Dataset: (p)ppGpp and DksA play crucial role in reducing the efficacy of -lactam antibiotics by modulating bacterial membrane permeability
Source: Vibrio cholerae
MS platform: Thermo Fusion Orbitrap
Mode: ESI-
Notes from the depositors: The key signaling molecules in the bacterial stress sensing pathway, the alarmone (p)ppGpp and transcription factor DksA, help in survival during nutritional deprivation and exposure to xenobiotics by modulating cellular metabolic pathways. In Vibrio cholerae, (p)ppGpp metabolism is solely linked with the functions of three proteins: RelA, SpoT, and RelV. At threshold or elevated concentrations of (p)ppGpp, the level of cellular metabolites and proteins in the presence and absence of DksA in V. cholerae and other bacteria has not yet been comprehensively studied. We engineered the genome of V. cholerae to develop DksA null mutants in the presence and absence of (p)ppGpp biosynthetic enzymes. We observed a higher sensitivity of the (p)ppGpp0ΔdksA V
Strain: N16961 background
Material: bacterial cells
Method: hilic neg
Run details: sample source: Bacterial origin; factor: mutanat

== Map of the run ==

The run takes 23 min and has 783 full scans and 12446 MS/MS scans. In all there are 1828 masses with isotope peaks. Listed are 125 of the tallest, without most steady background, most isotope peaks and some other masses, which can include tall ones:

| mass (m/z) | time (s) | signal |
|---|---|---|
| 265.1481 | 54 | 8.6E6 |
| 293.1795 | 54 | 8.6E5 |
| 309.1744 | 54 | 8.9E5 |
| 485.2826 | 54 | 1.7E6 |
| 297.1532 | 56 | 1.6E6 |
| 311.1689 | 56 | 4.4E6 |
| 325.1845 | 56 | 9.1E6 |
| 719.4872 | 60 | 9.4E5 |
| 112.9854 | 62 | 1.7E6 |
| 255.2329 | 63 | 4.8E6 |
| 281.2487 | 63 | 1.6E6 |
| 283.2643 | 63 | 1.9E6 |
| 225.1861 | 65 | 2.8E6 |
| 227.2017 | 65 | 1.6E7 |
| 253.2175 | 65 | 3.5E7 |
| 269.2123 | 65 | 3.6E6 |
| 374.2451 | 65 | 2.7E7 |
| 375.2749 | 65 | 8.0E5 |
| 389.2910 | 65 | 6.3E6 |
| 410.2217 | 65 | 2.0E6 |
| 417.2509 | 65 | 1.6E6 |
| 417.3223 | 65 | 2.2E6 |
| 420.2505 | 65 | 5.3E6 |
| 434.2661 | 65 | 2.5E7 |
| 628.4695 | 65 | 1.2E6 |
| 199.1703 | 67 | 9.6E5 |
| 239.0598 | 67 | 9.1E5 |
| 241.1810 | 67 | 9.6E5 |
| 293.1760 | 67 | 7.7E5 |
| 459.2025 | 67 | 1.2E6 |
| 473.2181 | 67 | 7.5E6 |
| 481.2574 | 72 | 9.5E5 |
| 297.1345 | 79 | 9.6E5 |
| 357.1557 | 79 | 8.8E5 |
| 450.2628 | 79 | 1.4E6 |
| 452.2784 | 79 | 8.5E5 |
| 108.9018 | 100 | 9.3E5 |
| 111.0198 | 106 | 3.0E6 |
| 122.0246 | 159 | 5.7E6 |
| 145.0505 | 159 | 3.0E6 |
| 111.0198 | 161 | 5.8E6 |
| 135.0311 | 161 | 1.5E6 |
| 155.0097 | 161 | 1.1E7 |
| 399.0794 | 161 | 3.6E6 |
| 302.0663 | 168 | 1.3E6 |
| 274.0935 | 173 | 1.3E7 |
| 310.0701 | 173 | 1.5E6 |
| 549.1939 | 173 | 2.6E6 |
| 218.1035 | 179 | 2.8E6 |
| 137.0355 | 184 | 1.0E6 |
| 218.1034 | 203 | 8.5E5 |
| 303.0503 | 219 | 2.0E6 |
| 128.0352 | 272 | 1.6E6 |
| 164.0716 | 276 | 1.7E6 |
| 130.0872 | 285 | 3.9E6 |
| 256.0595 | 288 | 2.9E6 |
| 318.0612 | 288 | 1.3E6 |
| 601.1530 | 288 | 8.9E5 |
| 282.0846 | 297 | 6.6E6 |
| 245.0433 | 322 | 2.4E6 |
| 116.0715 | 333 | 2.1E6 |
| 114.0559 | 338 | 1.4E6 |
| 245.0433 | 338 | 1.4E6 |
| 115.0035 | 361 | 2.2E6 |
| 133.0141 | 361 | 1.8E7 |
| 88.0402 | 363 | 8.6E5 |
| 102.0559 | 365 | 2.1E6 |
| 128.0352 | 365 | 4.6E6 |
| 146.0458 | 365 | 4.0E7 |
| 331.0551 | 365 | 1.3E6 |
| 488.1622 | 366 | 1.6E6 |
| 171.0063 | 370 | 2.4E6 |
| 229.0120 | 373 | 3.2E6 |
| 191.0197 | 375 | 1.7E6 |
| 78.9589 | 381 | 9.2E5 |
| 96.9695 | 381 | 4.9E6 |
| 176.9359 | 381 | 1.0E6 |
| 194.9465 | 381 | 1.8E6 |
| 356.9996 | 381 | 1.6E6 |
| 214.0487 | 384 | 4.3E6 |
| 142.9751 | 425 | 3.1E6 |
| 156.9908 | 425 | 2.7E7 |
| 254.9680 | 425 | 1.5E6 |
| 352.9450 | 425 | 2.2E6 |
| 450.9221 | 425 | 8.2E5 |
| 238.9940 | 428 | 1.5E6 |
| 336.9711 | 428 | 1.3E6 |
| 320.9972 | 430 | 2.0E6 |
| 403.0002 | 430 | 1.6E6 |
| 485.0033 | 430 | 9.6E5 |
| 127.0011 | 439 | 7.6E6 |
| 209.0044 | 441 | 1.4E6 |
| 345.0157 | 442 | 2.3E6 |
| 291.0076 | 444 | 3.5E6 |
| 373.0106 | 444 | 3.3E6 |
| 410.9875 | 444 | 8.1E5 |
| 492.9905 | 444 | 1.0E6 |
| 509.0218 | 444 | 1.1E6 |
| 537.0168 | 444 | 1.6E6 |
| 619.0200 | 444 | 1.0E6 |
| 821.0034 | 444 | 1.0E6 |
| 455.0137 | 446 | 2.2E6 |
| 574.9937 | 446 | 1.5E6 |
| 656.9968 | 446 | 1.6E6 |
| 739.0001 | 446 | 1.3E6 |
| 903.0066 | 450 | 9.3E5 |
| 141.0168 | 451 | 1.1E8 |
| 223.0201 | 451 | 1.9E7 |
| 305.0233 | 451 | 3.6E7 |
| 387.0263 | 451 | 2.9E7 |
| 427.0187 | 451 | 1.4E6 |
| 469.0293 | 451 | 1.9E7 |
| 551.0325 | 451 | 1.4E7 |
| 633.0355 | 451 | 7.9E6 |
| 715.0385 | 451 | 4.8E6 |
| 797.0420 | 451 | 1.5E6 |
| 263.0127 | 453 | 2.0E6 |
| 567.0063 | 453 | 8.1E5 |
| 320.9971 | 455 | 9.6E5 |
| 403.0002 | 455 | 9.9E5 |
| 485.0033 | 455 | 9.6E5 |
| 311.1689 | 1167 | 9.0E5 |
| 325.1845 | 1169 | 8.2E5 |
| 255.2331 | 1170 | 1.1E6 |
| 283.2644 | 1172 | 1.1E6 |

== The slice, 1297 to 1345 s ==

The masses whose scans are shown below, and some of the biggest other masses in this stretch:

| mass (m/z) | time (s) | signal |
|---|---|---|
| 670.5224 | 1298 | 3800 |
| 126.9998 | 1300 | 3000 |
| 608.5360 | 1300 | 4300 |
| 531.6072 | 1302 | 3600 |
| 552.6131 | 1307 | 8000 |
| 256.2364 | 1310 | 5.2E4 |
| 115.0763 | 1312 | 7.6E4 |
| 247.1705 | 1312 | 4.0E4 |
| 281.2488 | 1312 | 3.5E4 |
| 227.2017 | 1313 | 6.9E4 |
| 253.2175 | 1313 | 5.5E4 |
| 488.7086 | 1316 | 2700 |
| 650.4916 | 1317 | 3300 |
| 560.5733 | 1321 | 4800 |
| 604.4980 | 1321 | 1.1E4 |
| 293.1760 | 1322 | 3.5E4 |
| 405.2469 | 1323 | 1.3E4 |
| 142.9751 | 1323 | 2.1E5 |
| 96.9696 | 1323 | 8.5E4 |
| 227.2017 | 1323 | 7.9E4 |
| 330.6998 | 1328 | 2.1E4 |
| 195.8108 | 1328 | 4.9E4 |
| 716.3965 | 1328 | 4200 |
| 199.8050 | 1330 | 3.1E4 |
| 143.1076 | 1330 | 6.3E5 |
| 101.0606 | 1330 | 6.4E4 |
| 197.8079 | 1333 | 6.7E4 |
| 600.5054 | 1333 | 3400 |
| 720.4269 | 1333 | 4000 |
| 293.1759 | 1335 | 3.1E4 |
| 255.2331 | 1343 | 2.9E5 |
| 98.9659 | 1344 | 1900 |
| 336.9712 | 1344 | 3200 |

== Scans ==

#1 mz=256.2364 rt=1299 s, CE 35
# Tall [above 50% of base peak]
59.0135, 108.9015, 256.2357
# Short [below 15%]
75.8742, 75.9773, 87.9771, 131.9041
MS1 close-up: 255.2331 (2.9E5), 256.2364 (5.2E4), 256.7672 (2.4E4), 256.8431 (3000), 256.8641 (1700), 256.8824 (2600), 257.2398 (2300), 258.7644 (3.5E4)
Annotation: Composition C16H31O2-; not identified further. The selected precursor is its M+1 isotope peak.

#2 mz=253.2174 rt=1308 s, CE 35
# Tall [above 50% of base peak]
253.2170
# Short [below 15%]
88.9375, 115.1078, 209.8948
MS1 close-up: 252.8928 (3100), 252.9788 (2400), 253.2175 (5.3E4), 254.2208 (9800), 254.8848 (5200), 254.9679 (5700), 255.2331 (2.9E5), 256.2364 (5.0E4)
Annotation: Best ion formula, uncertain: C16H29O2-.

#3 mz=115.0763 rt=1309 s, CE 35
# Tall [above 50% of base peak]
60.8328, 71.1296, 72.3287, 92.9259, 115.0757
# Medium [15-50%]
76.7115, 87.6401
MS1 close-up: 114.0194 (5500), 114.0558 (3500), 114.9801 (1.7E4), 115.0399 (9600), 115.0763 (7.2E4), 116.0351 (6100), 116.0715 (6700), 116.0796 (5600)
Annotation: Best ion formula, uncertain: C6H11O2-. This scan alone may not settle the call. Much of the strong signal is not assigned to this ion.

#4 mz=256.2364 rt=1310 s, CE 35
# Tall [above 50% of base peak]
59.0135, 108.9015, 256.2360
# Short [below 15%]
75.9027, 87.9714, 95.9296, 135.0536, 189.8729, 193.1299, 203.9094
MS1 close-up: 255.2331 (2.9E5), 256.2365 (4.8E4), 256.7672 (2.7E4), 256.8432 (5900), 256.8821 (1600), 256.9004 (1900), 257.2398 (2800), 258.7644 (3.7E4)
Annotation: Composition C16H31O2-; not identified further. The selected precursor is its M+1 isotope peak.

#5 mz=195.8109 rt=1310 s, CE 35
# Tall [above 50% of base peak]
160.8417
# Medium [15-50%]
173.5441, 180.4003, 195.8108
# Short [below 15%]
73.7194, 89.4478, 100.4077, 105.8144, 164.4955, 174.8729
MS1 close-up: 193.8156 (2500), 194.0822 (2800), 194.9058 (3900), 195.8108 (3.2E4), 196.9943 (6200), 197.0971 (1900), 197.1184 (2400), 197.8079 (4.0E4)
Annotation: Likely inorganic or metal-containing ion. This scan alone may not settle the call.

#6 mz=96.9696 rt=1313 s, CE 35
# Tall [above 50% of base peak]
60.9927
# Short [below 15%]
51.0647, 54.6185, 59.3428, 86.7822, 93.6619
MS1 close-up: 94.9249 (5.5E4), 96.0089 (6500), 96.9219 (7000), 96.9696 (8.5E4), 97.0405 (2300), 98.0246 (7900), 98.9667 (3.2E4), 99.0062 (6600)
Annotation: Best ion formula, uncertain: CH2ClO3-. This scan alone may not settle the call.
Assigned peaks: m/z 60.9927 CHO3- loss of HCl
Possible structures (probability): Carbonic acid, O=C(O)O as [M+Cl]-, p=20% | chloromethanetriol, OC(O)(O)Cl as [M-H]-, p=6% | none of these, p=74%

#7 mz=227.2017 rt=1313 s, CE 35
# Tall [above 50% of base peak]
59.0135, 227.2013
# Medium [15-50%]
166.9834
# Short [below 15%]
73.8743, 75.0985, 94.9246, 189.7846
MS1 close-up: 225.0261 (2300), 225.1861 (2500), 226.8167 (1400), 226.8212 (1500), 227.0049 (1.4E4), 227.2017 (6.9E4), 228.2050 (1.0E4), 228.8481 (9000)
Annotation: Composition C14H27O2-; not identified further. Likely class: Fatty Acyls.
Assigned peaks: m/z 59.0135 C2H3O2- loss of C12H24 | m/z 227.2013 C14H27O2- precursor

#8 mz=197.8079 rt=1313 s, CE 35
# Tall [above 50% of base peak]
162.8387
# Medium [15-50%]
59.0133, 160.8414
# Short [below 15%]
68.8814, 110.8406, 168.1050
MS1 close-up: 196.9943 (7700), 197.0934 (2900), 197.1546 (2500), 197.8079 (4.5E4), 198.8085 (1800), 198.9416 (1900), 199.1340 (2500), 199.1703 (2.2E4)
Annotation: Likely inorganic or metal-containing ion.

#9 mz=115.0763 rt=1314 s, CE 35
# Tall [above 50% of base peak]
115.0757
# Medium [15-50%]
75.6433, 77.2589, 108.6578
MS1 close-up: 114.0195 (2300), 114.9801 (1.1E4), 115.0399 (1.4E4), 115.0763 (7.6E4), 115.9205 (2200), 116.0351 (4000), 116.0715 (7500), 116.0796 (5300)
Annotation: Best ion formula, uncertain: C6H11O2-. This scan alone may not settle the call. Much of the strong signal is not assigned to this ion.

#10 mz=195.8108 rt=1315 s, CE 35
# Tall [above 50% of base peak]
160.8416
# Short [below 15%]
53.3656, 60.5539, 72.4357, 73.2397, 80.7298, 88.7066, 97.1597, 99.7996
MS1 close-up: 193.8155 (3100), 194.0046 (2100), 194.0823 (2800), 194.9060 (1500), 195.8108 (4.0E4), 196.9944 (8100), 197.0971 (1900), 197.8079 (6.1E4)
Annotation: Likely inorganic or metal-containing ion. This scan alone may not settle the call.

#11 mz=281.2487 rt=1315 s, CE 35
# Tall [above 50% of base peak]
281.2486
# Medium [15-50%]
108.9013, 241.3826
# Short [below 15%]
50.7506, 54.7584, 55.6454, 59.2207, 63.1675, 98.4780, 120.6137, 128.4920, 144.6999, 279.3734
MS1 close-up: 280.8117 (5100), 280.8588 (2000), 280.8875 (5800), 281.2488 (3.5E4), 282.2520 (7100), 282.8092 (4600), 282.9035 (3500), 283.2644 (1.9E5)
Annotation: Best ion formula, uncertain: C18H33O2-. This scan alone may not settle the call. Much of the strong signal is not assigned to this ion.

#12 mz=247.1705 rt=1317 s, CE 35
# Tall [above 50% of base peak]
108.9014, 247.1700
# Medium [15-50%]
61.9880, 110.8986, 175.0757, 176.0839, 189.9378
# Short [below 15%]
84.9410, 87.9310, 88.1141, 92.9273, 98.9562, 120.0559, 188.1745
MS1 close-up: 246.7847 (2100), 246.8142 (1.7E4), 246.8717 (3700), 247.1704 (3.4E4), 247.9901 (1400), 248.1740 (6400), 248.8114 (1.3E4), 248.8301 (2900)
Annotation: Best ion formula, uncertain: C16H23O2-. Much of the strong signal is not assigned to this ion.

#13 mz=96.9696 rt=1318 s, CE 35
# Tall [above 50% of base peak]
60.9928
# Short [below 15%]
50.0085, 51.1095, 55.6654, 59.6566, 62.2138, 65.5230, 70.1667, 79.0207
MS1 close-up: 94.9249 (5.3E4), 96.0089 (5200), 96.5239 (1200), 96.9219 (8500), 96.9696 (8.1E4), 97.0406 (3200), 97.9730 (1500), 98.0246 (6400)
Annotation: Best ion formula, uncertain: CH2ClO3-. This scan alone may not settle the call.
Assigned peaks: m/z 60.9928 CHO3- loss of HCl
Possible structures (probability): Carbonic acid, O=C(O)O as [M+Cl]-, p=20% | chloromethanetriol, OC(O)(O)Cl as [M-H]-, p=6% | none of these, p=74%

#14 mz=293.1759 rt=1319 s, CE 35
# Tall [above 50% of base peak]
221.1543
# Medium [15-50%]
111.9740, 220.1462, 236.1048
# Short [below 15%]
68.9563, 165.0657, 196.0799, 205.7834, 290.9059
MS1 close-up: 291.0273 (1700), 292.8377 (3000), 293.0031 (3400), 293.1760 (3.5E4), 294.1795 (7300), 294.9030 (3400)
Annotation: Composition C17H25O4-; not identified further.
Assigned peaks: m/z 220.1462 C14H20O2-• | m/z 221.1543 C14H21O2- loss of C3H4O2 | m/z 236.1048 C13H16O4-•

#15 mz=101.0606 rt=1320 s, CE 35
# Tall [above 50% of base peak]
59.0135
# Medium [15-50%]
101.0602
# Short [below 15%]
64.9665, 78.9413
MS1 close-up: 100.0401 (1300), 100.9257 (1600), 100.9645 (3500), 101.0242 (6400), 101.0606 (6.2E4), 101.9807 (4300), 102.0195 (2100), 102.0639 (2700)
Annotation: Composition C5H9O2-; not identified further.
Assigned peaks: m/z 59.0135 C2H3O2- loss of C3H6 | m/z 101.0602 C5H9O2- precursor

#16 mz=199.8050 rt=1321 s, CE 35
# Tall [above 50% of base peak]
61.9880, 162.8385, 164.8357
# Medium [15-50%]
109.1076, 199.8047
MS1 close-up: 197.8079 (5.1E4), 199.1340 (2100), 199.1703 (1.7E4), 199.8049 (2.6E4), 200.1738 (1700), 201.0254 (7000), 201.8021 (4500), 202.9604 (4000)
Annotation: Likely inorganic or metal-containing ion.

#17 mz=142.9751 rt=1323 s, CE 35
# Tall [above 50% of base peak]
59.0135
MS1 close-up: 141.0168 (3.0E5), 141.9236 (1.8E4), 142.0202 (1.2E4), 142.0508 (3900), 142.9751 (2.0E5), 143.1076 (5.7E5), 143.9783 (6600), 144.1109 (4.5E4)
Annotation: Best ion formula, uncertain: C2H4ClO5-. Another ion of the same compound would help confirm this. The spectrum may be mixed.

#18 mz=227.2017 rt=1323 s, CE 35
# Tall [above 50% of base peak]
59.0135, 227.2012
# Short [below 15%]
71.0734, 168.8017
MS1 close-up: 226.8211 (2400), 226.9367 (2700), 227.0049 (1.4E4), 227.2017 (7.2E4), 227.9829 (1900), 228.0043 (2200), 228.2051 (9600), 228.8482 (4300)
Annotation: Composition C14H27O2-; not identified further.
Assigned peaks: m/z 59.0135 C2H3O2- loss of C12H24 | m/z 227.2012 C14H27O2- precursor

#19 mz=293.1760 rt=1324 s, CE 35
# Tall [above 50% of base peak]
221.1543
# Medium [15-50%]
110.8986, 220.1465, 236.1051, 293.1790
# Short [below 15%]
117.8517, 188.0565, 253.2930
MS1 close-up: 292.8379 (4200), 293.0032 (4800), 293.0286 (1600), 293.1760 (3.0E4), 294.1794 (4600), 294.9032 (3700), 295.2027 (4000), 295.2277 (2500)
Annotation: Composition C17H25O4-; not identified further.
Assigned peaks: m/z 220.1465 C14H20O2-• | m/z 221.1543 C14H21O2- loss of C3H4O2 | m/z 236.1051 C13H16O4-•

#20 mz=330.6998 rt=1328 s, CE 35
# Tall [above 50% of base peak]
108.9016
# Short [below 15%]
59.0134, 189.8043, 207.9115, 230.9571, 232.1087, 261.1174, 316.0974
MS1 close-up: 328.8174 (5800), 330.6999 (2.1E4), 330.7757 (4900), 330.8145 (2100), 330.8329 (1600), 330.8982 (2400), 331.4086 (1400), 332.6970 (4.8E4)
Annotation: Likely inorganic or metal-containing ion. This scan alone may not settle the call.

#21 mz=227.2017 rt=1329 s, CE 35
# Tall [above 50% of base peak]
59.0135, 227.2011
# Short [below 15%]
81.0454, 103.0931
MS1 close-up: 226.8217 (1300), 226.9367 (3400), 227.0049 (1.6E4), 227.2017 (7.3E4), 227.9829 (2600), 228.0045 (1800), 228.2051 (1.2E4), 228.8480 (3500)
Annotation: Composition C14H27O2-; not identified further.
Assigned peaks: m/z 59.0135 C2H3O2- loss of C12H24 | m/z 227.2011 C14H27O2- precursor

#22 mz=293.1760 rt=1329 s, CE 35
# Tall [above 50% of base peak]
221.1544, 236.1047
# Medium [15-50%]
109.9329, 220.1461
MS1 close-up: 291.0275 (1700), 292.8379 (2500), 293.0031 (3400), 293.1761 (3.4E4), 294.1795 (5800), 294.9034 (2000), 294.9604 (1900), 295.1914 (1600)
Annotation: Composition C17H25O4-; not identified further.
Assigned peaks: m/z 220.1461 C14H20O2-• | m/z 221.1544 C14H21O2- loss of C3H4O2 | m/z 236.1047 C13H16O4-•

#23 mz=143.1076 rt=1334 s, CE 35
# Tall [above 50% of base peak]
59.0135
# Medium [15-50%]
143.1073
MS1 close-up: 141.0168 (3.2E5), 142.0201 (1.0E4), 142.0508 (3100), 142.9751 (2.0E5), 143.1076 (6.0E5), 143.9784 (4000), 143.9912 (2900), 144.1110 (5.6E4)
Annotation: C8H15O2-; most likely C8H16O2 as [M-H]-. No structure assigned.
Assigned peaks: m/z 59.0135 C2H3O2- loss of C6H12 | m/z 143.1073 C8H15O2- precursor
Possible structures for C8H16O2 [M-H]- (probability): Hexyl acetate, CCCCCCOC(C)=O, p=25% | none of these, p=75%

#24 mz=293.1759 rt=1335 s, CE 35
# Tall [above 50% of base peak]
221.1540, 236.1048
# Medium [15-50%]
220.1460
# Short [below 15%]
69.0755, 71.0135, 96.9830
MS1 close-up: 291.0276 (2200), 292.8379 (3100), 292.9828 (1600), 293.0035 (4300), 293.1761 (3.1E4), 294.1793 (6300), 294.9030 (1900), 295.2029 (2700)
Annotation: Composition C17H25O4-; not identified further.
Assigned peaks: m/z 71.0135 C3H3O2- | m/z 220.1460 C14H20O2-• | m/z 221.1540 C14H21O2- loss of C3H4O2 | m/z 236.1048 C13H16O4-•

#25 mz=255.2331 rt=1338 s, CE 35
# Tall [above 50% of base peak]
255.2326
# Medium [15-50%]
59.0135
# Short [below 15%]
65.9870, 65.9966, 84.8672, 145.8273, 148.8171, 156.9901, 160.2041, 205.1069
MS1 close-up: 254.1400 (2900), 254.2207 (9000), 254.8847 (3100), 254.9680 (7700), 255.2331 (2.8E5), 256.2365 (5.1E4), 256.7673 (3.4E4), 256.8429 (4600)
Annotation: C16H31O2-; most likely C16H32O2 as [M-H]-. No structure assigned.
Assigned peaks: m/z 59.0135 C2H3O2- loss of C14H28 | m/z 255.2326 C16H31O2- precursor
Possible structures for C16H32O2 [M-H]- (probability): Tetradecyl acetate, CCCCCCCCCCCCCCOC(C)=O, p=15% | tetradecan-2-yl acetate, CCCCCCCCCCCCC(C)OC(C)=O, p=5% | none of these, p=80%

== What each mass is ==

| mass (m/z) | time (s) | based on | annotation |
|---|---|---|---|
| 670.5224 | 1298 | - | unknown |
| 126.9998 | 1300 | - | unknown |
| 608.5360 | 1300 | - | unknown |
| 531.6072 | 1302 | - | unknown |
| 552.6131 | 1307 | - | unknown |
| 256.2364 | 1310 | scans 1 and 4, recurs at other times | perhaps an isotope peak of C16H31O2- (perhaps background, or a peak's tail) |
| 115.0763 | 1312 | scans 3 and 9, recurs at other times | tentatively C6H11O2- (the spectrum may be mixed) (perhaps background, or a peak's tail) |
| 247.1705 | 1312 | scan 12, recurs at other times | tentatively C16H23O2- (the spectrum may be mixed) (perhaps background, or a peak's tail) |
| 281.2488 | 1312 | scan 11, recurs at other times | tentatively C18H33O2- (the spectrum may be mixed) (perhaps background, or a peak's tail) |
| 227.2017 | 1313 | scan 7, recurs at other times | C14H27O2- (perhaps background, or a peak's tail) |
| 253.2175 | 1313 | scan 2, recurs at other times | tentatively C16H29O2- (perhaps background, or a peak's tail) |
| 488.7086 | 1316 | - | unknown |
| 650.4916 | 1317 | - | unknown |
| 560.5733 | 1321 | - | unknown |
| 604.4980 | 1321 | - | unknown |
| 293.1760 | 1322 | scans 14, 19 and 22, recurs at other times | C17H25O4- (perhaps background, or a peak's tail) |
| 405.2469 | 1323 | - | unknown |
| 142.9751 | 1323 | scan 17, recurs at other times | tentatively C2H4ClO5- (the spectrum may be mixed) (perhaps background, or a peak's tail) |
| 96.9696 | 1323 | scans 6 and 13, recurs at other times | tentatively CH2ClO3- (perhaps background, or a peak's tail) |
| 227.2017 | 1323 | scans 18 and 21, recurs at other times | C14H27O2- (perhaps background, or a peak's tail) |
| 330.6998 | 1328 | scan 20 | probably an inorganic or metal-containing ion |
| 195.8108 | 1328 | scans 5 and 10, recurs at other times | probably an inorganic or metal-containing ion (perhaps background, or a peak's tail) |
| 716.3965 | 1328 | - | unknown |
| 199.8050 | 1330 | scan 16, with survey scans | probably an isotope peak of 197.8079 |
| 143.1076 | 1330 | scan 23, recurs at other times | probably C8H16O2 [M-H]- (perhaps background, or a peak's tail) |
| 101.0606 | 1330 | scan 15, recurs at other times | C5H9O2- (perhaps background, or a peak's tail) |
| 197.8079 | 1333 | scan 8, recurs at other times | probably an inorganic or metal-containing ion (perhaps background, or a peak's tail) |
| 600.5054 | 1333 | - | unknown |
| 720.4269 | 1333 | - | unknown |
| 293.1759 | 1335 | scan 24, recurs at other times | C17H25O4- (perhaps background, or a peak's tail) |
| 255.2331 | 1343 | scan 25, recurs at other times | probably C16H32O2 [M-H]- (perhaps background, or a peak's tail) |
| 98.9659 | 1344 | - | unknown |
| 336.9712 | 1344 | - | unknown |